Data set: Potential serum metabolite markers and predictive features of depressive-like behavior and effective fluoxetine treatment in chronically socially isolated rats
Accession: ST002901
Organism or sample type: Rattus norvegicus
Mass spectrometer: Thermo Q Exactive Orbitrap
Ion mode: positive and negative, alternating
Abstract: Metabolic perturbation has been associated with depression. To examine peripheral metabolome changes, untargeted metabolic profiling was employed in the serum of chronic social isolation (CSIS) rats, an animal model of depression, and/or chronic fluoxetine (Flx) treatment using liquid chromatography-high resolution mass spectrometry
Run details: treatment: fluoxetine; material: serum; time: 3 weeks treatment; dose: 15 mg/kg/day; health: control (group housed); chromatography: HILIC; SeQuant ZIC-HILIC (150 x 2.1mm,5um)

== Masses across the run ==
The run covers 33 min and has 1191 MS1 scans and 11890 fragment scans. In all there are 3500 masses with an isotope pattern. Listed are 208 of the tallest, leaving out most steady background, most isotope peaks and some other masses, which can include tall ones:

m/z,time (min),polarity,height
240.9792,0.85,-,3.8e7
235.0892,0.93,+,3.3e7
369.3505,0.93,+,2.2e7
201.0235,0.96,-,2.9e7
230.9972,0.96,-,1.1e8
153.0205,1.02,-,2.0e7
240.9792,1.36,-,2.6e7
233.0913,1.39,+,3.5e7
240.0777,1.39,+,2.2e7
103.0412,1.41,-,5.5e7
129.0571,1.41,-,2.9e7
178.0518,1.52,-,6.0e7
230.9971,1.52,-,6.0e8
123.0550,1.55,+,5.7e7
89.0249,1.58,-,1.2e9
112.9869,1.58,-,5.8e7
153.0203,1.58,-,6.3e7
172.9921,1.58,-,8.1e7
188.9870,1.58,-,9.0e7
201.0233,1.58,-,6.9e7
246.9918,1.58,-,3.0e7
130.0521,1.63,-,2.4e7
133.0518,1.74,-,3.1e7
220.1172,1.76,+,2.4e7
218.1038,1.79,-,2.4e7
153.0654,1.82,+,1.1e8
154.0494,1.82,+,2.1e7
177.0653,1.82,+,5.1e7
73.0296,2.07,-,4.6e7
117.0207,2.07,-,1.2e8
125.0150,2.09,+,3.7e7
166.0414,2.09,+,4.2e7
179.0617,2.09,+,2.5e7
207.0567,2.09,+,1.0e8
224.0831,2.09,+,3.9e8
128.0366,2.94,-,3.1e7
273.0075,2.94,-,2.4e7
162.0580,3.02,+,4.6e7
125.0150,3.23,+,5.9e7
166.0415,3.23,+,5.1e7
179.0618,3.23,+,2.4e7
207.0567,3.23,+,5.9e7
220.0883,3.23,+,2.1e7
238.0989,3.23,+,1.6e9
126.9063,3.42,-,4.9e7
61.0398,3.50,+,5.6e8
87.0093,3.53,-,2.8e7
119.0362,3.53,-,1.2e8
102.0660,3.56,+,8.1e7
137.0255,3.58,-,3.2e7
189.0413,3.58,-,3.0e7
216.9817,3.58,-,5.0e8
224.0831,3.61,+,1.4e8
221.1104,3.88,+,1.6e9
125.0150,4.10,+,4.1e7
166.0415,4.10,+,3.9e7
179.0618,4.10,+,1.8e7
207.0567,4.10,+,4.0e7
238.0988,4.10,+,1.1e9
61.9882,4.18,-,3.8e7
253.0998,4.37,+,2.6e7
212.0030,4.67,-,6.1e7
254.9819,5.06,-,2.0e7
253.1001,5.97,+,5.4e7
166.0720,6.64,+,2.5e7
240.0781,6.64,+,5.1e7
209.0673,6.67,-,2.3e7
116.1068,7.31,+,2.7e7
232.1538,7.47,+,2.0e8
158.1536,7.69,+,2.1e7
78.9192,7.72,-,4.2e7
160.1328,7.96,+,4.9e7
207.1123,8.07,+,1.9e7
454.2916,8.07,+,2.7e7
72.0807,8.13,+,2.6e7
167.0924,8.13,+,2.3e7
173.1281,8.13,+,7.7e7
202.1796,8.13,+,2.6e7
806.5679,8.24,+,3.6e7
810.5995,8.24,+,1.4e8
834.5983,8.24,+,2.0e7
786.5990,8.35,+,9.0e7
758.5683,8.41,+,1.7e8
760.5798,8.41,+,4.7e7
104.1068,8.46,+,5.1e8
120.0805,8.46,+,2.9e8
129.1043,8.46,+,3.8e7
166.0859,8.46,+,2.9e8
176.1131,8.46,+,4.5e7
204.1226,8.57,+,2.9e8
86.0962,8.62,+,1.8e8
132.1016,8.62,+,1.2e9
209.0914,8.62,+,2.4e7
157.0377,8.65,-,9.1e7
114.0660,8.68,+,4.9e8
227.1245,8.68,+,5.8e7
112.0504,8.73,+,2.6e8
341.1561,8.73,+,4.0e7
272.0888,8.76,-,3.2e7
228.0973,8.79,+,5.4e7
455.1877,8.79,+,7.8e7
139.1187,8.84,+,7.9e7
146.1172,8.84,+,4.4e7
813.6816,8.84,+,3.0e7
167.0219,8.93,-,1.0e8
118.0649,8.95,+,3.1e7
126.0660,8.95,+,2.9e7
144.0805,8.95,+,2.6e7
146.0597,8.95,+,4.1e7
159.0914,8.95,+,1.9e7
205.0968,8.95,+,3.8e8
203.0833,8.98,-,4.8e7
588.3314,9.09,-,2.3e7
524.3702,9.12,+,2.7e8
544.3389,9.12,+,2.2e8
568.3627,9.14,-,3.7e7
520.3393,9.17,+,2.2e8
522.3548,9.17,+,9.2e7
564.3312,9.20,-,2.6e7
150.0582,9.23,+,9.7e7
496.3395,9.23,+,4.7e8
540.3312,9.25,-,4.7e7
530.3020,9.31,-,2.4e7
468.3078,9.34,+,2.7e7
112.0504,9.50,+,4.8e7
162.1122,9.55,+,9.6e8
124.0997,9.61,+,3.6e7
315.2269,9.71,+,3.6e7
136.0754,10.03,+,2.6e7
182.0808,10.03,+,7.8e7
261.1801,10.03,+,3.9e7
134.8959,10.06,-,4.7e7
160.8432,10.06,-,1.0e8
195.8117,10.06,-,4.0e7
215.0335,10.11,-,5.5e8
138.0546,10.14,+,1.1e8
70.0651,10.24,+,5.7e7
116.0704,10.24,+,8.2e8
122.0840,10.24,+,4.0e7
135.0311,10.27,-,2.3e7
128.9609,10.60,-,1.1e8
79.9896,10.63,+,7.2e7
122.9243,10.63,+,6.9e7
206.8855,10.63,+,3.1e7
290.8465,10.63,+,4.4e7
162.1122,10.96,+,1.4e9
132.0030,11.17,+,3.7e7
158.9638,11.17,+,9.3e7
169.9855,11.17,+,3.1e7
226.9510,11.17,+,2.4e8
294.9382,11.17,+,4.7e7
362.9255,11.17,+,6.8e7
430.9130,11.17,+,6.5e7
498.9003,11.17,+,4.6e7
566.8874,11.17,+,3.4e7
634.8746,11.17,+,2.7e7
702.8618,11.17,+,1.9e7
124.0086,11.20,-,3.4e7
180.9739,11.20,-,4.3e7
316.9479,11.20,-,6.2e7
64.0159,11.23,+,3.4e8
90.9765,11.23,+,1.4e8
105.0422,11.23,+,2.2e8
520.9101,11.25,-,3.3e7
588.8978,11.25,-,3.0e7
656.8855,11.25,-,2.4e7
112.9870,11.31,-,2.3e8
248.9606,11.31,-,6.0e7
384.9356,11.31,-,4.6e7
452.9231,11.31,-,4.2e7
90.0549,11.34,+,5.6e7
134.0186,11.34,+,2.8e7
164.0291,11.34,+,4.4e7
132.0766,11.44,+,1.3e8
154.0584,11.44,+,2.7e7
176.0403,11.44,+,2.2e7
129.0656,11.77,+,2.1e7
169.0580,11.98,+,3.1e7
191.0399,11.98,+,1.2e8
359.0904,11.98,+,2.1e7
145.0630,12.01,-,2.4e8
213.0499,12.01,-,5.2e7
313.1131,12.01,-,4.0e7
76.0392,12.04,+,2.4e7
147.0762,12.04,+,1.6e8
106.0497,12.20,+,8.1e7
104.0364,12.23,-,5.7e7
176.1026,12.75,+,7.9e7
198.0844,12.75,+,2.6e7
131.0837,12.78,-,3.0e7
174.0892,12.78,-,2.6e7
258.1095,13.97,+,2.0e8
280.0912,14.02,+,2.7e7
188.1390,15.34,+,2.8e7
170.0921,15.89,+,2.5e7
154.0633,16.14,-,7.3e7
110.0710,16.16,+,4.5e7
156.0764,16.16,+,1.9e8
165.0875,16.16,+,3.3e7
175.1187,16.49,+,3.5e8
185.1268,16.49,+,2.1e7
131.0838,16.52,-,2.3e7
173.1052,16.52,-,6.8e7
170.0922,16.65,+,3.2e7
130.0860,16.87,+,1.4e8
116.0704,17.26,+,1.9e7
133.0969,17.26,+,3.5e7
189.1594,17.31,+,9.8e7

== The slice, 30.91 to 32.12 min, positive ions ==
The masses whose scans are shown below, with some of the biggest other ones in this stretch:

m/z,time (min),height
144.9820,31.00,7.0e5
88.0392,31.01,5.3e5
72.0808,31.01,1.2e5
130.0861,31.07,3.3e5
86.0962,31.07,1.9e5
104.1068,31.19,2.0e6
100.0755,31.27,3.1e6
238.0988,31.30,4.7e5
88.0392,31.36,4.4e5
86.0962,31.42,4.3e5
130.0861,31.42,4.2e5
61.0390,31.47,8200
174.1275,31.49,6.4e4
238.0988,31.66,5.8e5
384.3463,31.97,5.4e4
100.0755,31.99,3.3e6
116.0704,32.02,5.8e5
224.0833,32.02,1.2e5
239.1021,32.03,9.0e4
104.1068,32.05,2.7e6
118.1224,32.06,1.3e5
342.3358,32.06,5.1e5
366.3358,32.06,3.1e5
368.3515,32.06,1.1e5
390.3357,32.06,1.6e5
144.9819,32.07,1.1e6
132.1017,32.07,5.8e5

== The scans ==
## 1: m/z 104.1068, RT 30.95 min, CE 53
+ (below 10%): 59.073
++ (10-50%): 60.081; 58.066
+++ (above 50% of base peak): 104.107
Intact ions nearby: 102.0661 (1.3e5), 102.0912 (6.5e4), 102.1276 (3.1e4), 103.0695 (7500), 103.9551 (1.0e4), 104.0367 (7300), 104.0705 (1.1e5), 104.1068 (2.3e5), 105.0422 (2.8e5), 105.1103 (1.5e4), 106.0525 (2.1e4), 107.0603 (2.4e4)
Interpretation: C5H14NO, seen as [M]+; assigned to Choline, C[N+](C)(C)CCO. Likely class: Organonitrogen compounds.
Peak formulas, by exact mass: 58.066 C3H8N+ dimethyliminium; 60.081 C3H10N+ protonated trimethylamine; 104.107 precursor
Possible structures for C5H14NO [M]+ (probability): Choline, C[N+](C)(C)CCO 92%; other 8%

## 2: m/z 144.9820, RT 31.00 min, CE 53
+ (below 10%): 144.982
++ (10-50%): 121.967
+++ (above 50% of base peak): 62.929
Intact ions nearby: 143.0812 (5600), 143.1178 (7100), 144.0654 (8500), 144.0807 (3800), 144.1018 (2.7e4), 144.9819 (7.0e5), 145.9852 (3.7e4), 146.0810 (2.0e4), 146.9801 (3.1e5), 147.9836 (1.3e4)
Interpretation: Reads as inorganic or metal-containing ion.

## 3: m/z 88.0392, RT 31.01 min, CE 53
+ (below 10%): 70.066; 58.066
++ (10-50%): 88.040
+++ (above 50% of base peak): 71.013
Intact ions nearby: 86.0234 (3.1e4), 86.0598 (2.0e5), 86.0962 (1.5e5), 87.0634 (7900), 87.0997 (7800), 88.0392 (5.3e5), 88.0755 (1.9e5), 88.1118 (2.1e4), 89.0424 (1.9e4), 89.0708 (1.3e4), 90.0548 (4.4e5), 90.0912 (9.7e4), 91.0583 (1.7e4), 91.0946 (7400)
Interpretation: Ion formula C3H6NO2+; adduct and structure open.
Peak formulas, by exact mass: 71.013 C3H3O2+ (NH3 lost); 88.040 precursor

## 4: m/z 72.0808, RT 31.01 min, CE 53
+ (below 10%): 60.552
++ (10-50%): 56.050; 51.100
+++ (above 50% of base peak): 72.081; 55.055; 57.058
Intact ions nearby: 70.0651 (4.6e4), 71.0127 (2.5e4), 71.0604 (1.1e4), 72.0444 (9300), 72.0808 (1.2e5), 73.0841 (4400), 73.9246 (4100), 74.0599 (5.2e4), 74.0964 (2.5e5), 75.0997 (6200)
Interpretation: Likely formula C4H9N ([M+H]+, ion C4H10N+).
Peak formulas, by exact mass: 55.055 C4H7+ (NH3 lost); 56.050 C3H6N+ (CH4 lost); 72.081 precursor

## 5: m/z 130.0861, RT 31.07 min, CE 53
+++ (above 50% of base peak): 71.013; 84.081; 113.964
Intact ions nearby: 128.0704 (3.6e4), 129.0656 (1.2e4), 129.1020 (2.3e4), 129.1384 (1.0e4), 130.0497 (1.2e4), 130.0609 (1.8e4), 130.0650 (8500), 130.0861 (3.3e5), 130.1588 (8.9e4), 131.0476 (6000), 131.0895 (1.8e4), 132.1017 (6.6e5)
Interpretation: Ion formula C6H12NO2+; adduct and structure open.
Peak formulas, by exact mass: 71.013 C3H3O2+ (C3H9N lost); 84.081 C5H10N+ (CH2O2 lost)

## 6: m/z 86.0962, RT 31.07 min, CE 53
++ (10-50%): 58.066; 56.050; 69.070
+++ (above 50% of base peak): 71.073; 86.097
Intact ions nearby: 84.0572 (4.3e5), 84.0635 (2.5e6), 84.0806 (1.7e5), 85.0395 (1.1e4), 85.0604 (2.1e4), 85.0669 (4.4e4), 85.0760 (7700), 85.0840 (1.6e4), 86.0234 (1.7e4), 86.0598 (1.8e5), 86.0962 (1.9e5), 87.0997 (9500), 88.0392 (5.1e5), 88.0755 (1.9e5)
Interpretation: Ion formula C5H12N+; adduct and structure open. Likely class: Organonitrogen compounds.
Peak formulas, by exact mass: 56.050 C3H6N+ (C2H6 lost); 58.066 C3H8N+ (C2H4 lost); 69.070 C5H9+ (NH3 lost); 86.097 precursor

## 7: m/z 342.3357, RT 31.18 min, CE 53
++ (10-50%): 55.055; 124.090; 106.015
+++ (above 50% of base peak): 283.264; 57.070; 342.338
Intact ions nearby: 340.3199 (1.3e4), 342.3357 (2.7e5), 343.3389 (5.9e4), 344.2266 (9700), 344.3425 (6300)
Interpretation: Ion formula C21H44NO2+; adduct and structure open.
Peak formulas, by exact mass: 55.055 C4H7+; 57.070 C4H9+; 283.264 C18H35O2+ (C3H9N lost); 342.338 precursor
Possible structures for C21H44NO2 [M]+ (probability): hexadecanoylcholine, CCCCCCCCCCCCCCCC(=O)OCC[N+](C)(C)C 13%; other 87%

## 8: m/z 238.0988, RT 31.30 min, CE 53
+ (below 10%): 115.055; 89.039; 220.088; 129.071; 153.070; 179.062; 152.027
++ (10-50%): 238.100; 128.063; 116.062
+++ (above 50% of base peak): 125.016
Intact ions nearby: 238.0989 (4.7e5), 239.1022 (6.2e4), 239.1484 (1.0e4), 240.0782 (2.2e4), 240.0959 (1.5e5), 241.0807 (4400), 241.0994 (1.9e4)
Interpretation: Tentative: Ketamine (C13H16ClNO, [M+H]+), CNC1(c2ccccc2Cl)CCCCC1=O, or a close isomer. Class: Benzenoids / Benzene and substituted derivatives.
Peak formulas, by exact mass: 89.039 C7H5+; 115.055 C9H7+; 116.062 C9H8+•; 125.016 C7H6Cl+; 128.063 C10H8+•; 129.071 C10H9+; 152.027 C8H7ClN+ (C5H10O lost); 238.100 precursor

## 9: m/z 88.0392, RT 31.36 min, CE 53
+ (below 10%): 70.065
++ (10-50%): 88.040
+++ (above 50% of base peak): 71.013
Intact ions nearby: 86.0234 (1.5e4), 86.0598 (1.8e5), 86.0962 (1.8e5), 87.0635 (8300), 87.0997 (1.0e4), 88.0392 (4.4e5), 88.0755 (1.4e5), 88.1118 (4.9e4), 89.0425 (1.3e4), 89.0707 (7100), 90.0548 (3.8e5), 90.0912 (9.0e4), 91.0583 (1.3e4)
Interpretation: Ion formula C3H6NO2+; adduct and structure open.
Peak formulas, by exact mass: 71.013 C3H3O2+ (NH3 lost); 88.040 precursor

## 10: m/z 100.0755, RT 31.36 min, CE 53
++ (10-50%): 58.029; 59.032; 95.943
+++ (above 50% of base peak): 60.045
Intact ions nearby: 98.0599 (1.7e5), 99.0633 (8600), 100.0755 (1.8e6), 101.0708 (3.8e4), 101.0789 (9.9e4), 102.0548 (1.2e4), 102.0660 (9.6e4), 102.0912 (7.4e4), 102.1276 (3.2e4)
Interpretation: Ion formula C5H10NO+; adduct and structure open.
Peak formulas, by exact mass: 58.029 C2H4NO+ (C3H6 lost); 60.045 C2H6NO+ (C3H4 lost)

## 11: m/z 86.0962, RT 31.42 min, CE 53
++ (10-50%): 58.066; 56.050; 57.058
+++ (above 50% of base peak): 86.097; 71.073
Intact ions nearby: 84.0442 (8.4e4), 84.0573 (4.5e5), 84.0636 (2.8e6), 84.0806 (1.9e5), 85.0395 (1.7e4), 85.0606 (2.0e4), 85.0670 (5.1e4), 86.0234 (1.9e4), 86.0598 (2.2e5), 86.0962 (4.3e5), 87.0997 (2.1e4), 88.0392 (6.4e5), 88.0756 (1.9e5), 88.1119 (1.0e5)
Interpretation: Ion formula C5H12N+; adduct and structure open. Likely class: Organonitrogen compounds.
Peak formulas, by exact mass: 56.050 C3H6N+ (C2H6 lost); 58.066 C3H8N+ (C2H4 lost); 86.097 precursor

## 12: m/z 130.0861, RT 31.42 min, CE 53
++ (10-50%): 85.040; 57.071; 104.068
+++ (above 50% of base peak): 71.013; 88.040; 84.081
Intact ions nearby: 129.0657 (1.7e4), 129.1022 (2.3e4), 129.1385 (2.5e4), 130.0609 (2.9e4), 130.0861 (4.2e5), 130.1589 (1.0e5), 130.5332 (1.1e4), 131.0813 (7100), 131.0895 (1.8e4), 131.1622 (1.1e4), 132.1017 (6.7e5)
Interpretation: Likely formula C6H11NO2 ([M+H]+, ion C6H12NO2+).
Peak formulas, by exact mass: 57.071 C4H9+ (C2H3NO2 lost); 71.013 C3H3O2+ (C3H9N lost); 84.081 C5H10N+ (CH2O2 lost); 88.040 C3H6NO2+ (C3H6 lost)
Possible structures for C6H11NO2 [M+H]+ (probability): CC(C)NC(=O)C=CO (in silico) 9%; 3-propoxyprop-2-enamide, CCCOC=CC(N)=O 3%; 3-hydroxy-N-propylprop-2-enamide, CCCNC(=O)C=CO 3%; other 85%

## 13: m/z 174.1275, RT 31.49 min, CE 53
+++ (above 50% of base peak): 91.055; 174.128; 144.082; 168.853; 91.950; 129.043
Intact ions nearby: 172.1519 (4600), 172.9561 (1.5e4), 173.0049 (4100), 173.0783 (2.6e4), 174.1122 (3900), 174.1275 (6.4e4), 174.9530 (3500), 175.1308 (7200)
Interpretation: Likely formula C12H15N ([M+H]+, ion C12H16N+).

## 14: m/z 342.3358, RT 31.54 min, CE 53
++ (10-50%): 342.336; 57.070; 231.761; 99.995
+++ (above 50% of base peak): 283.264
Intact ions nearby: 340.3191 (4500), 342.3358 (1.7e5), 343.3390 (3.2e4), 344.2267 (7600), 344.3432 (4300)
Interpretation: Ion formula C21H44NO2+; adduct and structure open.
Peak formulas, by exact mass: 57.070 C4H9+; 283.264 C18H35O2+ (C3H9N lost); 342.336 precursor

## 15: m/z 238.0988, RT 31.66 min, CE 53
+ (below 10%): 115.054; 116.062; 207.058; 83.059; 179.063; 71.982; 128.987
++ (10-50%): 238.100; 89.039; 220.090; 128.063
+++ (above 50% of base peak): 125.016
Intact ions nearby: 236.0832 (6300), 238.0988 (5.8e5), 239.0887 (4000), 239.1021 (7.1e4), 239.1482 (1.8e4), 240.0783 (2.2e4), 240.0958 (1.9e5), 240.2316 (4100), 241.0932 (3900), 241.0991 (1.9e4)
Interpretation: [M+H]+ of C13H16ClNO; probably Ketamine, CNC1(c2ccccc2Cl)CCCCC1=O or a near isomer. Likely class: Benzene and substituted derivatives.
Peak formulas, by exact mass: 89.039 C7H5+; 115.054 C9H7+; 125.016 C7H6Cl+; 128.063 C10H8+•; 179.063 C11H12Cl+ (C2H5NO lost); 207.058 C12H12ClO+ (CH5N lost); 220.090 C13H15ClN+ (H2O lost); 238.100 precursor
Possible structures for C13H16ClNO [M+H]+ (probability): Ketamine, CNC1(c2ccccc2Cl)CCCCC1=O 44%; 2-(4-chlorophenyl)-2-(methylamino)cyclohexan-1-one, CNC1(c2ccc(Cl)cc2)CCCCC1=O 4%; other 52%

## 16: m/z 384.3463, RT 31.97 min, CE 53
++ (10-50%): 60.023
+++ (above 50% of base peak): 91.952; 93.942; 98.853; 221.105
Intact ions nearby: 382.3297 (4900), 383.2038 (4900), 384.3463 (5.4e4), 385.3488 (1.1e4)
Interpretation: Tentative composition C23H46NO3+. Some main peaks are unassigned, so the spectrum may be mixed.

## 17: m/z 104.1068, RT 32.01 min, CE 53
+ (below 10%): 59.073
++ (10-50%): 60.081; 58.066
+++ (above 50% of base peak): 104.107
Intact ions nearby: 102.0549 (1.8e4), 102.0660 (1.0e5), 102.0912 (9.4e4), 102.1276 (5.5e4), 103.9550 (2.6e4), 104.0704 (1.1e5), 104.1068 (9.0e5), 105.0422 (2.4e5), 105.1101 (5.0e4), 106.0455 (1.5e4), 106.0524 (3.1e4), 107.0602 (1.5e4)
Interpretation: [M]+ of C5H14NO; best candidate, uncertain: Choline, C[N+](C)(C)CCO. Likely class: Organonitrogen compounds.
Peak formulas, by exact mass: 58.066 C3H8N+ (C2H6O lost); 60.081 C3H10N+ (C2H4O lost); 104.107 precursor
Possible structures for C5H14NO [M]+ (probability): Choline, C[N+](C)(C)CCO 67%; other 33%

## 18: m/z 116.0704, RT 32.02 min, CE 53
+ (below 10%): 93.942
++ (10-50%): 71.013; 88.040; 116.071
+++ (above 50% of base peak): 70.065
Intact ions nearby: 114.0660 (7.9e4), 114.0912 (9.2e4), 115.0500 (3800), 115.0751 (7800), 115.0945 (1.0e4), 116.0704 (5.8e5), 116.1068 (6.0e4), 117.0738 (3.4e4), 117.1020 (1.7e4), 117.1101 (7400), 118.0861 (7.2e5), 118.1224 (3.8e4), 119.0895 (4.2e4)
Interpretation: [M+H]+ of C5H9NO2; best candidate, uncertain: Proline, O=C(O)C1CCCN1. Likely class: Carboxylic acids and derivatives.
Peak formulas, by exact mass: 70.065 C4H8N+ (CH2O2 lost); 71.013 C3H3O2+ (C2H7N lost); 88.040 C3H6NO2+ (C2H4 lost); 116.071 precursor
Possible structures for C5H9NO2 [M+H]+ (probability): Proline, O=C(O)C1CCCN1 59%; other 41%

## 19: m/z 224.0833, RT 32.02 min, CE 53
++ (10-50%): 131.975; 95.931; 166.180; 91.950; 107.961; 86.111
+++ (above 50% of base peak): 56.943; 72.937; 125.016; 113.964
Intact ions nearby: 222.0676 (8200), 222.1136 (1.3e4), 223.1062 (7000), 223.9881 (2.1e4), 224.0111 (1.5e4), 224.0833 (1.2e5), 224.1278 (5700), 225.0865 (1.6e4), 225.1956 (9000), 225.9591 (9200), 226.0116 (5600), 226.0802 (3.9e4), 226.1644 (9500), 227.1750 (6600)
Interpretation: Tentative composition C12H15ClNO+. This scan alone may not settle the call. Some main peaks are unassigned, so the spectrum may be mixed.

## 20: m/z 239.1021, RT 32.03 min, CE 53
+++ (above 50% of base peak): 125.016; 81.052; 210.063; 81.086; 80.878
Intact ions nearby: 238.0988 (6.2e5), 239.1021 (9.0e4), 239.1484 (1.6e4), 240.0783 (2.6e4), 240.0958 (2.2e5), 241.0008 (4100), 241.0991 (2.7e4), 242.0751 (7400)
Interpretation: Ion formula C13H17ClNO+; adduct and structure open. The selected precursor is its M+1 isotope peak.

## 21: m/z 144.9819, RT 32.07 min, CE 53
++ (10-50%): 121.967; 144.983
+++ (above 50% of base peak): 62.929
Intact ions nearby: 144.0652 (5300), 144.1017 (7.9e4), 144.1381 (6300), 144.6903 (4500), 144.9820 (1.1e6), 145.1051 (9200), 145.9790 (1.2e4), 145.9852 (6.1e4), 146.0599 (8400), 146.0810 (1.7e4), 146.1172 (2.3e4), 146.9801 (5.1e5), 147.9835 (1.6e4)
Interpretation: Reads as inorganic or metal-containing ion.

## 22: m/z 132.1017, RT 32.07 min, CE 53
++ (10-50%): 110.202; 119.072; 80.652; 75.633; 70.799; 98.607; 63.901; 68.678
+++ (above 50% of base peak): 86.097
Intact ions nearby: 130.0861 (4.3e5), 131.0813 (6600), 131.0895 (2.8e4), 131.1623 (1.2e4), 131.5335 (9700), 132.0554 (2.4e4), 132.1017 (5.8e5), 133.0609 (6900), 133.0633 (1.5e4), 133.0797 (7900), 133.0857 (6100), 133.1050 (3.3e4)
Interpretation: Likely formula C6H13NO2 ([M+H]+, ion C6H14NO2+). Some main peaks are unassigned, so the spectrum may be mixed.

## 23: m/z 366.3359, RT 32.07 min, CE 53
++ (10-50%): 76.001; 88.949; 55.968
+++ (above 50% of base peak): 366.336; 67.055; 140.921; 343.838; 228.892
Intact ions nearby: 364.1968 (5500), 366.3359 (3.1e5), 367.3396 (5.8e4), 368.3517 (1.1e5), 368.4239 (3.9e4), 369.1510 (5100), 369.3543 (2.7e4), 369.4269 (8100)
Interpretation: Tentative composition C23H44NO2+. Some main peaks are unassigned, so the spectrum may be mixed.

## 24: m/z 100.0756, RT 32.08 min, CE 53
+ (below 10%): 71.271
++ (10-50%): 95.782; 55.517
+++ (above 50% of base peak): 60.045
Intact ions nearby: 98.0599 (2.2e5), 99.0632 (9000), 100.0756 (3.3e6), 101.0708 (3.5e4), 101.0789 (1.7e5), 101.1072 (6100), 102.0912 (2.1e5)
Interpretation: Ion formula C5H10NO+; adduct and structure open. This scan alone may not settle the call.
Peak formulas, by exact mass: 60.045 C2H6NO+ (C3H4 lost)

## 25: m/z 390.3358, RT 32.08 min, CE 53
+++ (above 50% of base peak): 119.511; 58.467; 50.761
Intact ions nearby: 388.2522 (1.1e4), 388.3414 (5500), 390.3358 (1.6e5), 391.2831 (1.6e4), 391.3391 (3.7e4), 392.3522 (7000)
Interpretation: Tentative composition C25H44NO2+. This scan alone may not settle the call. Some main peaks are unassigned, so the spectrum may be mixed.

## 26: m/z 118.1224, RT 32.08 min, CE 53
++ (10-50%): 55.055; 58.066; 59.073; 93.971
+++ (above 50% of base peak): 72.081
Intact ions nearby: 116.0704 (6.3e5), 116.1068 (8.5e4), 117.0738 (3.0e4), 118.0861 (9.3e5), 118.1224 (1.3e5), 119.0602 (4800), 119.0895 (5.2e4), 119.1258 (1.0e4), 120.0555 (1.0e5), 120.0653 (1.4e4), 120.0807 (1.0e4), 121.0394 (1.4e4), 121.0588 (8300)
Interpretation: Ion formula C6H16NO+; adduct and structure open. Likely class: Organonitrogen compounds.
Peak formulas, by exact mass: 55.055 C4H7+; 58.066 C3H8N+ (C3H8O lost); 72.081 C4H10N+ (C2H6O lost)
Possible structures for C6H16NO [M]+ (probability): 2-methylcholine, CC(O)C[N+](C)(C)C 10%; other 90%

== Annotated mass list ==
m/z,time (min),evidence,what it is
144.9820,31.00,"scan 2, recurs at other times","probably an inorganic or metal-containing ion (perhaps background, or a peak's tail)"
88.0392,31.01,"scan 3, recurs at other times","C3H6NO2+ (perhaps background, or a peak's tail)"
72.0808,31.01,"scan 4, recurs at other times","probably C4H9N [M+H]+ (perhaps background, or a peak's tail)"
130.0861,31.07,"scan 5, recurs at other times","C6H12NO2+ (perhaps background, or a peak's tail)"
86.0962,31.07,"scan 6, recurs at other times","C5H12N+ (perhaps background, or a peak's tail)"
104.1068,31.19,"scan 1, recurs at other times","Choline, C5H14NO [M]+ (perhaps background, or a peak's tail)"
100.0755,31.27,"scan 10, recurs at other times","C5H10NO+ (perhaps background, or a peak's tail)"
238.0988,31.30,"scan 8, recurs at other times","tentatively Ketamine or an isomer, C13H16ClNO [M+H]+ (perhaps background, or a peak's tail)"
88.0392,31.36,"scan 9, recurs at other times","C3H6NO2+ (perhaps background, or a peak's tail)"
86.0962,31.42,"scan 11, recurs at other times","C5H12N+ (perhaps background, or a peak's tail)"
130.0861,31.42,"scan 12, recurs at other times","probably C6H11NO2 [M+H]+ (perhaps background, or a peak's tail)"
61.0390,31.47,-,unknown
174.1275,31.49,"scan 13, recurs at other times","probably C12H15N [M+H]+ (perhaps background, or a peak's tail)"
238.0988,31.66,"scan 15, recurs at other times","likely Ketamine or an isomer, C13H16ClNO [M+H]+ (perhaps background, or a peak's tail)"
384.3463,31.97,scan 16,tentatively C23H46NO3+ (the spectrum may be mixed)
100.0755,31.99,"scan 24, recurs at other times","probably C5H10NO+ (perhaps background, or a peak's tail)"
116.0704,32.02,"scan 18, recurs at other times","tentatively Proline, C5H9NO2 [M+H]+ (perhaps background, or a peak's tail)"
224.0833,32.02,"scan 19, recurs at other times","tentatively C12H15ClNO+ (the spectrum may be mixed) (perhaps background, or a peak's tail)"
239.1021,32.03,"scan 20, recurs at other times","perhaps an isotope peak of C13H17ClNO+ (perhaps background, or a peak's tail)"
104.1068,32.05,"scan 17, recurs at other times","tentatively Choline, C5H14NO [M]+ (perhaps background, or a peak's tail)"
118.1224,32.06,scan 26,C6H16NO+
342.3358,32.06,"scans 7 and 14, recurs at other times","C21H44NO2+ (perhaps background, or a peak's tail)"
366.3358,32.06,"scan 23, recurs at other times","tentatively C23H44NO2+ (the spectrum may be mixed) (perhaps background, or a peak's tail)"
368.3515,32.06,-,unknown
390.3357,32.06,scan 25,tentatively C25H44NO2+ (the spectrum may be mixed)
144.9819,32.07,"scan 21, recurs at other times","probably an inorganic or metal-containing ion (perhaps background, or a peak's tail)"
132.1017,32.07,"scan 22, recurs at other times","probably C6H13NO2 [M+H]+ (the spectrum may be mixed) (perhaps background, or a peak's tail)"